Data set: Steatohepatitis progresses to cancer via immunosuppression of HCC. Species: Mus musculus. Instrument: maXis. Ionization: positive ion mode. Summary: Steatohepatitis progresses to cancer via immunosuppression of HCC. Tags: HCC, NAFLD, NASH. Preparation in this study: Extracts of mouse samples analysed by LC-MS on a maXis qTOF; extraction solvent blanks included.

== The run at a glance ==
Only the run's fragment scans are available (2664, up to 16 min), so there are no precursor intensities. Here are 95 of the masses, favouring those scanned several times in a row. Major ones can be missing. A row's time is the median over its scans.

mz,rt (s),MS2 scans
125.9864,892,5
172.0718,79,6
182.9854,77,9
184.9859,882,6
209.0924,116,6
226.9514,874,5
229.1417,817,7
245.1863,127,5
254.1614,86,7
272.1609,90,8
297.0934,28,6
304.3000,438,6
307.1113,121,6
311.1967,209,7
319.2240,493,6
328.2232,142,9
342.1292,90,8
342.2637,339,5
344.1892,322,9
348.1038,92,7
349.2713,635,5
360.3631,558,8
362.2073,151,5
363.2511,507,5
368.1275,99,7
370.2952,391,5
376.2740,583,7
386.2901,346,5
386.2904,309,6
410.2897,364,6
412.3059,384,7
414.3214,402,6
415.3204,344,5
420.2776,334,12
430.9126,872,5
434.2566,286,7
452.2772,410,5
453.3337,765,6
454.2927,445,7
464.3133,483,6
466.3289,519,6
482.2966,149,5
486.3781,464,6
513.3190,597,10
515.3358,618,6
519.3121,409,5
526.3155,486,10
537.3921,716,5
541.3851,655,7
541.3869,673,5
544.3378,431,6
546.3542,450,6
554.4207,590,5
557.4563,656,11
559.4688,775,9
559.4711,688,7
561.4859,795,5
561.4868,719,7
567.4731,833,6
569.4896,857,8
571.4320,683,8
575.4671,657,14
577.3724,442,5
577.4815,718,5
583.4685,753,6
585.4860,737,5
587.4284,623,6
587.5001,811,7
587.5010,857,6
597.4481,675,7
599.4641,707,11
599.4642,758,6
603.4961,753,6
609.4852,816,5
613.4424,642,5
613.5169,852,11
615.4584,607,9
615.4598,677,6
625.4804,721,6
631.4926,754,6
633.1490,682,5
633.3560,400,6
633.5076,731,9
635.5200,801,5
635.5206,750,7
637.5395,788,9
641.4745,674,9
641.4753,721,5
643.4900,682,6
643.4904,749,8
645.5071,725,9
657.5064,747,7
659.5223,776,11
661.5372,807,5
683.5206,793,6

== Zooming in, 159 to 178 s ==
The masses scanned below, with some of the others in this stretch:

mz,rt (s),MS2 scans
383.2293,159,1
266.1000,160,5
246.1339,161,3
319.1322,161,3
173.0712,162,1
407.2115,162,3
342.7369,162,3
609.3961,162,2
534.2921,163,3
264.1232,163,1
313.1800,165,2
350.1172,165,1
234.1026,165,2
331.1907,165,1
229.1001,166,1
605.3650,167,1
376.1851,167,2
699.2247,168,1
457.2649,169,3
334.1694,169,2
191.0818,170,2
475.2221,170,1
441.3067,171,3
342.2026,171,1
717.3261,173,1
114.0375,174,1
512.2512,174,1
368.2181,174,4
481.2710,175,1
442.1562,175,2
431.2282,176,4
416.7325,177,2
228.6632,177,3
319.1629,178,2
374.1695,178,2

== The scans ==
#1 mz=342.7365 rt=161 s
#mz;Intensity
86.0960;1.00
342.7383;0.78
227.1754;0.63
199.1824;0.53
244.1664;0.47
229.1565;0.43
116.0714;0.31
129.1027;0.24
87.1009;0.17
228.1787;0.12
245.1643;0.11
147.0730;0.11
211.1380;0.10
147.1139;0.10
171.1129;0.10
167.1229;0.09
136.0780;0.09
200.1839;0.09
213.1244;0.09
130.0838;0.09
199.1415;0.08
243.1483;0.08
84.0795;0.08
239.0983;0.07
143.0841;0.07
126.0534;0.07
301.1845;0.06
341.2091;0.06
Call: Small ions: 116.0714 C5H10NO2+, 86.0960 C5H12N+, 84.0795 C5H10N+. Commonly read as 86.0960 (leucine or isoleucine immonium), though other structures fit. No confident formula. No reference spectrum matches.

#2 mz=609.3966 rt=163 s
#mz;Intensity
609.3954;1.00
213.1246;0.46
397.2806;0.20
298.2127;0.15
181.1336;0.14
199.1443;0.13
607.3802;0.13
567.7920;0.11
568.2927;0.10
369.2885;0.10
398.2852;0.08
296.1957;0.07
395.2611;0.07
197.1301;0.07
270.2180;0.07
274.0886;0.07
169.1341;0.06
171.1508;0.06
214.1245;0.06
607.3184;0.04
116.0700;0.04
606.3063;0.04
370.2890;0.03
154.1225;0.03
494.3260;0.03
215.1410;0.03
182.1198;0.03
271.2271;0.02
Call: C30H53N6O7+; most likely C30H52N6O7 as [M+H]+. No structure assigned. Confidence 0.79.
Annotated peaks:
  116.0700 C5H10NO2+
  154.1225 C9H16NO+
  169.1341 C9H17N2O+
  171.1508 C9H19N2O+
  181.1336 C10H17N2O+
  199.1443 C10H19N2O2+
  213.1246 C10H17N2O3+
  214.1245 C14H16NO+
  270.2180 C14H28N3O2+
  271.2271 C16H31O3+
  274.0886 C18H12NO2+
  298.2127 C15H28N3O3+
  494.3260 C26H44N3O6+
  609.3954 C30H53N6O7+ precursor

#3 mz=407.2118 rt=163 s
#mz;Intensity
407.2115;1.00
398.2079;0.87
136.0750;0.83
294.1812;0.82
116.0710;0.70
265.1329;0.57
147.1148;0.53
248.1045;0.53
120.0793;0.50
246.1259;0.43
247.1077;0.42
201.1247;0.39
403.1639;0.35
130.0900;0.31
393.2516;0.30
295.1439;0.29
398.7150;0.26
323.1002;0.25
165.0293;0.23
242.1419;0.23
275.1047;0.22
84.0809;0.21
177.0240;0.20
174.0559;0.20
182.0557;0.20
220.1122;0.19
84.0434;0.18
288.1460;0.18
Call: Small ions: 116.0710 C5H10NO2+, 84.0809 C5H10N+. Commonly read as 84.0809 (lysine or pipecolate immonium), though other structures fit. No confident formula. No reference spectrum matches.

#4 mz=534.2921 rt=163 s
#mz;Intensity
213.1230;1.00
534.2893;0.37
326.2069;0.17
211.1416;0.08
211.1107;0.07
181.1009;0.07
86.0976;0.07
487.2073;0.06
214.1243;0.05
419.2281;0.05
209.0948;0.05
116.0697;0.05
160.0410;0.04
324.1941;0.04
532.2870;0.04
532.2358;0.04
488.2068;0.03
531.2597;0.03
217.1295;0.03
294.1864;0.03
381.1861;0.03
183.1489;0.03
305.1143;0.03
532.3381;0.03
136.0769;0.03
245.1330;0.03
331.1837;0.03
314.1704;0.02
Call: C26H40N5O7+; most likely C26H39N5O7 as [M+H]+. No structure assigned. Confidence 0.81. Likely class: Polypeptides.
Annotated peaks:
  86.0976 C5H12N+
  116.0697 C5H10NO2+
  181.1009 C14H13+
  209.0948 C15H13O+
  211.1107 C15H15O+
  213.1230 C10H17N2O3+
  326.2069 C16H28N3O4+
  419.2281 C21H31N4O5+
  534.2893 C26H40N5O7+ precursor

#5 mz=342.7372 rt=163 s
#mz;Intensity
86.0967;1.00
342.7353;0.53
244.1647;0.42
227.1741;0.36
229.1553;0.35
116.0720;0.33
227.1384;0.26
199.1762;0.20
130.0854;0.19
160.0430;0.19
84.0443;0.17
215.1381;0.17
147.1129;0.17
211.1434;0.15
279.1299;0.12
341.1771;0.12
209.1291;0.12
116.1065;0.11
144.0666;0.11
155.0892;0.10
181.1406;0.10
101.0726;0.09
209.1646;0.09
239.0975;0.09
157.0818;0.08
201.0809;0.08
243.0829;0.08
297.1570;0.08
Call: Small ions: 116.0720 C5H10NO2+, 101.0726 C4H9N2O+, 86.0967 C5H12N+. Commonly read as 86.0967 (leucine or isoleucine immonium), though other structures fit. No confident formula. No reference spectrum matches.

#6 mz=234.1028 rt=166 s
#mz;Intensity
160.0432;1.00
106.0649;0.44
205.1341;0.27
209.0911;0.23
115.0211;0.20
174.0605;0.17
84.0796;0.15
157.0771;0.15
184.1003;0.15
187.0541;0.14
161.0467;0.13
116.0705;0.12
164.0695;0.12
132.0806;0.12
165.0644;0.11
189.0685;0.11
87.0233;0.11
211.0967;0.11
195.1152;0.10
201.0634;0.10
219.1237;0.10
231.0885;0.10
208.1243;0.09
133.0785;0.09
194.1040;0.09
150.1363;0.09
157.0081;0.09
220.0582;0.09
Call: Small ions: 116.0705 C5H10NO2+. No confident formula. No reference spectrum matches.

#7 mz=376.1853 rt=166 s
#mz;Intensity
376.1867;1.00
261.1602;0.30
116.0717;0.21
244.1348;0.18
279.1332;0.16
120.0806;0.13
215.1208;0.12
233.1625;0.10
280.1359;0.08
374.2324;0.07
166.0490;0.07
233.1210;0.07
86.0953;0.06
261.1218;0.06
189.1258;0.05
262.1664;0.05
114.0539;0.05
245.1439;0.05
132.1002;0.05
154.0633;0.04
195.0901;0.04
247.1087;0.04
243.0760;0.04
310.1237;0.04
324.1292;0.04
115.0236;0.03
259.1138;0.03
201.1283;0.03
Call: Small ions: 116.0717 C5H10NO2+, 86.0953 C5H12N+. Commonly read as 86.0953 (leucine or isoleucine immonium), though other structures fit. Candidate ion formulas, none certain: C19H26N3O5+ 0.21. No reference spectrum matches.

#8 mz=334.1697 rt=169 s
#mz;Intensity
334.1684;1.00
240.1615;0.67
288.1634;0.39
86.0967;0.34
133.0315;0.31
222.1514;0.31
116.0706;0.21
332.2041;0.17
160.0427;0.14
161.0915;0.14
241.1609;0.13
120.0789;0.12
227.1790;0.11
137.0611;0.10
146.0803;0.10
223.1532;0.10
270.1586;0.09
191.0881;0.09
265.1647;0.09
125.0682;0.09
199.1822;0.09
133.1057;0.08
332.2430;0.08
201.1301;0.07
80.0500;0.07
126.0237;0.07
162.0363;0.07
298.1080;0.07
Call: C15H28NO5S+; most likely C15H27NO5S as [M+H]+. No structure assigned. Confidence 0.81. Likely class: Carboxylic acids and derivatives. This scan alone may not settle the call.
Annotated peaks:
  80.0500 C5H6N+
  86.0967 C5H12N+
  116.0706 C5H10NO2+
  133.0315 C5H9O2S+
  133.1057 C7H17S+
  137.0611 C8H9O2+
  146.0803 C6H12NO3+
  160.0427 C6H10NO2S+
  162.0363 C9H8NS+
  191.0881 C12H15S+
  201.1301 C11H21OS+
  222.1514 C10H24NO2S+
  240.1615 C13H22NO3+ (C2H6O2S lost)
  241.1609 C14H25OS+ (CH3NO4 lost)
  288.1634 C14H26NO3S+ (CH2O2 lost)
  334.1684 C15H28NO5S+ precursor
Chance of each structure for C15H27NO5S [M+H]+:
  CSCCC(NC(=O)CCCCCCCCC(=O)O)C(=O)O (in silico): 0.12
  none of these: 0.88

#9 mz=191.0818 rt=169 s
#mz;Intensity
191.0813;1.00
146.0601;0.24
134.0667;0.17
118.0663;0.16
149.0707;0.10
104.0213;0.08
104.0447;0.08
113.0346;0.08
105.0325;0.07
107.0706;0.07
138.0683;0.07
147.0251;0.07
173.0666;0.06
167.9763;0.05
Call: C10H11N2O2+; most likely C10H10N2O2 as [M+H]+. No structure assigned. Confidence 0.73.
Annotated peaks:
  105.0325 C7H5O+ (C3H6N2O lost)
  113.0346 C4H5N2O2+ (C6H6 lost)
  118.0663 C8H8N+ (C2H3NO2 lost)
  146.0601 C9H8NO+ (CH3NO lost)
  149.0707 C8H9N2O+ (C2H2O lost)
  191.0813 C10H11N2O2+ precursor

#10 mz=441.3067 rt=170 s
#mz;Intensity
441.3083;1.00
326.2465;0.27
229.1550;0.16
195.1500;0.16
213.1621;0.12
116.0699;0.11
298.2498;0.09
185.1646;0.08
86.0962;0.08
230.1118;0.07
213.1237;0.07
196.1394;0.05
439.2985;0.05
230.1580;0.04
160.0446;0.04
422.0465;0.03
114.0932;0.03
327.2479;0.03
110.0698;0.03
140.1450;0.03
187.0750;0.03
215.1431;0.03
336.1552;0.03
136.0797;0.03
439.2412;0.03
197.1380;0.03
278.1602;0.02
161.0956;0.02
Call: Best ion formula, uncertain: C22H41N4O5+. Confidence 0.65.
Annotated peaks:
  86.0962 C5H12N+
  110.0698 C5H8N3+
  116.0699 C5H10NO2+
  161.0956 C11H13O+
  185.1646 C10H21N2O+
  187.0750 C12H11O2+
  195.1500 C11H19N2O+
  197.1380 C9H17N4O+
  213.1237 C10H17N2O3+
  213.1621 C16H21+
  215.1431 C15H19O+
  229.1550 C11H21N2O3+
  230.1118 C9H16N3O4+
  441.3083 C22H41N4O5+ precursor

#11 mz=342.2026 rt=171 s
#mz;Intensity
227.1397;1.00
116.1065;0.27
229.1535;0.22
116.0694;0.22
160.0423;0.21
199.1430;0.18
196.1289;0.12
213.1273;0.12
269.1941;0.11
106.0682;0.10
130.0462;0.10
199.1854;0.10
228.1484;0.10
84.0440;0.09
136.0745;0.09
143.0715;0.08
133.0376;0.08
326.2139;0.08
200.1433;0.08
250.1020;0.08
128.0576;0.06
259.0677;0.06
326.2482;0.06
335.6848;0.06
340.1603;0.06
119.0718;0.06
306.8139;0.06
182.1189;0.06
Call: Small ions: 116.0694 C5H10NO2+. Candidate ion formulas, none certain: C16H28N3O5+ 0.18. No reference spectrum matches.

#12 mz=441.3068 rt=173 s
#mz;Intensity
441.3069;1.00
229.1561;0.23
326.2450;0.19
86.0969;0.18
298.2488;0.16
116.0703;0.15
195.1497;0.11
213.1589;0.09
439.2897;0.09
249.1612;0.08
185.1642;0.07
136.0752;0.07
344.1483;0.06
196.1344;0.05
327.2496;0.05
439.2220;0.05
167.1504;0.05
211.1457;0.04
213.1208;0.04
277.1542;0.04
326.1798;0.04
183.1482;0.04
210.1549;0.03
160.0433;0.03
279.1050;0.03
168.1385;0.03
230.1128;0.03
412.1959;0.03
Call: C22H41N4O5+; most likely C22H40N4O5 as [M+H]+. No structure assigned. Confidence 0.89.
Annotated peaks:
  86.0969 C5H12N+
  116.0703 C5H10NO2+
  136.0752 C8H10NO+
  168.1385 C10H18NO+
  183.1482 C10H19N2O+
  185.1642 C10H21N2O+
  195.1497 C11H19N2O+
  196.1344 C11H18NO2+
  213.1208 C5H17N4O5+
  213.1589 C11H21N2O2+
  230.1128 C9H16N3O4+
  298.2488 C16H32N3O2+
  326.2450 C17H32N3O3+
  441.3069 C22H41N4O5+ precursor

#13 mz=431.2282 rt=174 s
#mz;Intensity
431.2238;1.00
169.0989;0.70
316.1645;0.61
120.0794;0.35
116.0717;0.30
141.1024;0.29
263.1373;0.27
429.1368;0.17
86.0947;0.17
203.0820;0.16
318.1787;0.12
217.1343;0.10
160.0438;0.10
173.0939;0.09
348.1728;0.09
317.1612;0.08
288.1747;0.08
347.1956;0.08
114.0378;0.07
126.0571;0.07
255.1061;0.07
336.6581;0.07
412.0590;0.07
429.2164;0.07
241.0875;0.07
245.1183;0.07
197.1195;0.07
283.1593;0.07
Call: Best ion formula, uncertain: C22H31N4O5+. This scan alone may not settle the call. Confidence 0.86.
Annotated peaks:
  86.0947 C5H12N+
  116.0717 C5H10NO2+
  120.0794 C8H10N+
  141.1024 C7H13N2O+
  203.0820 C11H11N2O2+
  217.1343 C13H17N2O+
  241.0875 C15H13O3+
  245.1183 C15H17O3+
  255.1061 C10H15N4O4+
  288.1747 C21H22N+
  316.1645 C17H22N3O3+
  318.1787 C17H24N3O3+
  347.1956 C19H27N2O4+ (C3H4N2O lost)
  348.1728 C21H22N3O2+
  431.2238 C22H31N4O5+ precursor

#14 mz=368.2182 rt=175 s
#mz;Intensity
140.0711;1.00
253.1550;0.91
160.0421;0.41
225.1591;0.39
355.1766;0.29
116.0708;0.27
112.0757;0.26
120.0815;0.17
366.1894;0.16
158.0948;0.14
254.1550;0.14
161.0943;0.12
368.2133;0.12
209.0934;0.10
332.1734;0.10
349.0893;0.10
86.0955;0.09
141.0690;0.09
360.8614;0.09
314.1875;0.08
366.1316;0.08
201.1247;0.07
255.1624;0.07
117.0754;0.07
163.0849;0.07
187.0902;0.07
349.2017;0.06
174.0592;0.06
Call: C18H30N3O5+; most likely C18H29N3O5 as [M+H]+. No structure assigned. This scan alone may not settle the call. Confidence 0.73.
Annotated peaks:
  86.0955 C5H12N+
  112.0757 C6H10NO+
  116.0708 C5H10NO2+
  120.0815 C8H10N+
  140.0711 C7H10NO2+
  141.0690 C11H9+
  158.0948 C11H12N+
  163.0849 C9H11N2O+
  201.1247 C9H17N2O3+
  209.0934 C10H13N2O3+
  225.1591 C12H21N2O2+
  253.1550 C13H21N2O3+
  254.1550 C17H20NO+
  314.1875 C18H24N3O2+ (3 H2O lost)
  368.2133 C18H30N3O5+ precursor
Chance of each structure for C18H29N3O5 [M+H]+:
  CCC(C)C(NC(=O)C1CCCN1C(C)=O)C(=O)N1CCCC1C(=O)O (in silico): 0.06
  CC(=O)N1CCCC1C(=O)NC(CC(C)C)C(=O)N1CCCC1C(=O)O (in silico): 0.04
  none of these: 0.90

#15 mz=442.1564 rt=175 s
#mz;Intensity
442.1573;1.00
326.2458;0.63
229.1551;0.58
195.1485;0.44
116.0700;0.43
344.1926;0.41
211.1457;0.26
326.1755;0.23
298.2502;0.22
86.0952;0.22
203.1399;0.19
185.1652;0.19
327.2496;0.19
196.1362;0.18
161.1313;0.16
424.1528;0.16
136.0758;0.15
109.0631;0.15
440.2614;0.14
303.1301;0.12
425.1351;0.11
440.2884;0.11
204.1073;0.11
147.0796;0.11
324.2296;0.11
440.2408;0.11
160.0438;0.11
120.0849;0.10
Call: Small ions: 116.0700 C5H10NO2+, 86.0952 C5H12N+. Commonly read as 86.0952 (leucine or isoleucine immonium), though other structures fit. No confident formula. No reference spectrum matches.

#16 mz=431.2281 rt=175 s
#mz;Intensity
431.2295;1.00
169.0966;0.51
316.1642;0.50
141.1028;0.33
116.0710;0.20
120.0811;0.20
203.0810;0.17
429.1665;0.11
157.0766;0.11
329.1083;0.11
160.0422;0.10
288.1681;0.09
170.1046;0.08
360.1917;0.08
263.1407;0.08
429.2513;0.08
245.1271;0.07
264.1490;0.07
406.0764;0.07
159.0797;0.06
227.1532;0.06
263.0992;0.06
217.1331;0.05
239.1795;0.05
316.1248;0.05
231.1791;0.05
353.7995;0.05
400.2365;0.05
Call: Best ion formula, uncertain: C22H31N4O5+. This scan alone may not settle the call. Confidence 0.79.
Annotated peaks:
  116.0710 C5H10NO2+
  120.0811 C8H10N+
  141.1028 C7H13N2O+
  157.0766 C10H9N2+
  159.0797 C11H11O+
  169.0966 C8H13N2O2+
  203.0810 C11H11N2O2+
  217.1331 C13H17N2O+
  227.1532 C15H19N2+
  231.1791 C10H23N4O2+
  239.1795 C18H23+
  245.1271 C14H17N2O2+
  264.1490 C17H18N3+
  316.1642 C17H22N3O3+
  360.1917 C19H26N3O4+ (C3H5NO lost)
  431.2295 C22H31N4O5+ precursor

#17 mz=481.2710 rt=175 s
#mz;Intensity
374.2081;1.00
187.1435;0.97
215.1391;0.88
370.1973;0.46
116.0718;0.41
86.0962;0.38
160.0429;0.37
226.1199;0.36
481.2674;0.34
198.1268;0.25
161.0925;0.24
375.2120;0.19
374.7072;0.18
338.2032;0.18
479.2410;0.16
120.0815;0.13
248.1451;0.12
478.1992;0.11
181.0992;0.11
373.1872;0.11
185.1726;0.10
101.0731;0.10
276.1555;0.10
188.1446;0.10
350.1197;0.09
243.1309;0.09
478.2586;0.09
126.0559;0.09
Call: Small ions: 116.0718 C5H10NO2+, 86.0962 C5H12N+. Commonly read as 86.0962 (leucine or isoleucine immonium), though other structures fit. No confident formula. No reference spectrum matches.

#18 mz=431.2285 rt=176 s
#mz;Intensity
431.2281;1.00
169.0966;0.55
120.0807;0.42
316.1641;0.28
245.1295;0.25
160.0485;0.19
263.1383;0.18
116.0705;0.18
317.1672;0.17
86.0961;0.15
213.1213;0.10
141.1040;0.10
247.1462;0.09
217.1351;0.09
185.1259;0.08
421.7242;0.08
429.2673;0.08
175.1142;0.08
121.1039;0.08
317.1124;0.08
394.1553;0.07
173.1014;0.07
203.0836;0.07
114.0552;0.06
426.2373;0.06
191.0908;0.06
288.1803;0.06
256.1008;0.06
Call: Best ion formula, uncertain: C22H31N4O5+. This scan alone may not settle the call. Confidence 0.80.
Annotated peaks:
  86.0961 C5H12N+
  114.0552 C5H8NO2+
  116.0705 C5H10NO2+
  120.0807 C8H10N+
  169.0966 C8H13N2O2+
  173.1014 C6H13N4O2+
  203.0836 C16H11+
  217.1351 C13H17N2O+
  245.1295 C14H17N2O2+
  263.1383 C14H19N2O3+
  288.1803 C14H26NO5+
  316.1641 C17H22N3O3+
  317.1124 C16H17N2O5+
  317.1672 C21H21N2O+
  431.2281 C22H31N4O5+ precursor

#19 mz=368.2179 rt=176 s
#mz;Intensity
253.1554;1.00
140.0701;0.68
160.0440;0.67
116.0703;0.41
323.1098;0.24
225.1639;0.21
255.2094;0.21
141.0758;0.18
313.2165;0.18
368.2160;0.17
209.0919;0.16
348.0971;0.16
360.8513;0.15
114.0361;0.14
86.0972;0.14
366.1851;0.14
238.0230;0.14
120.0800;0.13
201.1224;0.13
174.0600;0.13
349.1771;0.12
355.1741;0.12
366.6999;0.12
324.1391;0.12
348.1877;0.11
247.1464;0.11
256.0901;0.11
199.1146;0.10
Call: Best ion formula, uncertain: C18H30N3O5+. Confidence 0.63.
Annotated peaks:
  86.0972 C5H12N+
  116.0703 C5H10NO2+
  120.0800 C8H10N+
  140.0701 C7H10NO2+
  201.1224 C9H17N2O3+
  209.0919 C10H13N2O3+
  225.1639 C17H21+
  247.1464 C14H19N2O2+
  253.1554 C13H21N2O3+
  256.0901 C10H14N3O5+
  368.2160 C18H30N3O5+ precursor

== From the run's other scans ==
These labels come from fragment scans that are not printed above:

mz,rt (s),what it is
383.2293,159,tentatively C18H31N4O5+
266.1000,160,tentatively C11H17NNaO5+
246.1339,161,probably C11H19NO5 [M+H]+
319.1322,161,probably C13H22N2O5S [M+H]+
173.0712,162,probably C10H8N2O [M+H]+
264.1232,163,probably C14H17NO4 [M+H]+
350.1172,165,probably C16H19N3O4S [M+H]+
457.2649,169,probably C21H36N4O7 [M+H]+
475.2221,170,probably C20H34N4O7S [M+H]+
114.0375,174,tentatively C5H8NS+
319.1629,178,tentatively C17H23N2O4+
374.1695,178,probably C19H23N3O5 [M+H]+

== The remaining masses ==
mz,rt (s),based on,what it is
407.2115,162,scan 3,unknown
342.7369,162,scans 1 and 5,unknown
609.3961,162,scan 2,probably C30H52N6O7 [M+H]+
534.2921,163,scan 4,probably C26H39N5O7 [M+H]+
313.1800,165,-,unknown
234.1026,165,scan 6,unknown
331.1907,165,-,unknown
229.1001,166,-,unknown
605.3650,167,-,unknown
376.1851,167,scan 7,unknown
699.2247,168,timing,probably [2M+H]+ of the molecule that gives 350.1172 (C16H19N3O4S)
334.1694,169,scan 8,probably C15H27NO5S [M+H]+
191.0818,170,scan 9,probably C10H10N2O2 [M+H]+
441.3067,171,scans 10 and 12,probably C22H40N4O5 [M+H]+
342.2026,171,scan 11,unknown
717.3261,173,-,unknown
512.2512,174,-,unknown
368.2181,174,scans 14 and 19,probably C18H29N3O5 [M+H]+
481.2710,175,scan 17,unknown
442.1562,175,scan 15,unknown
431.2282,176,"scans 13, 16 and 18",tentatively C22H31N4O5+
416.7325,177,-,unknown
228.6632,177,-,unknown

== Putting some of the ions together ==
- At 165 s, 2 masses probably come from one molecule, C16H19N3O4S: 350.1172 [M+H]+ and 699.2247 [2M+H]+.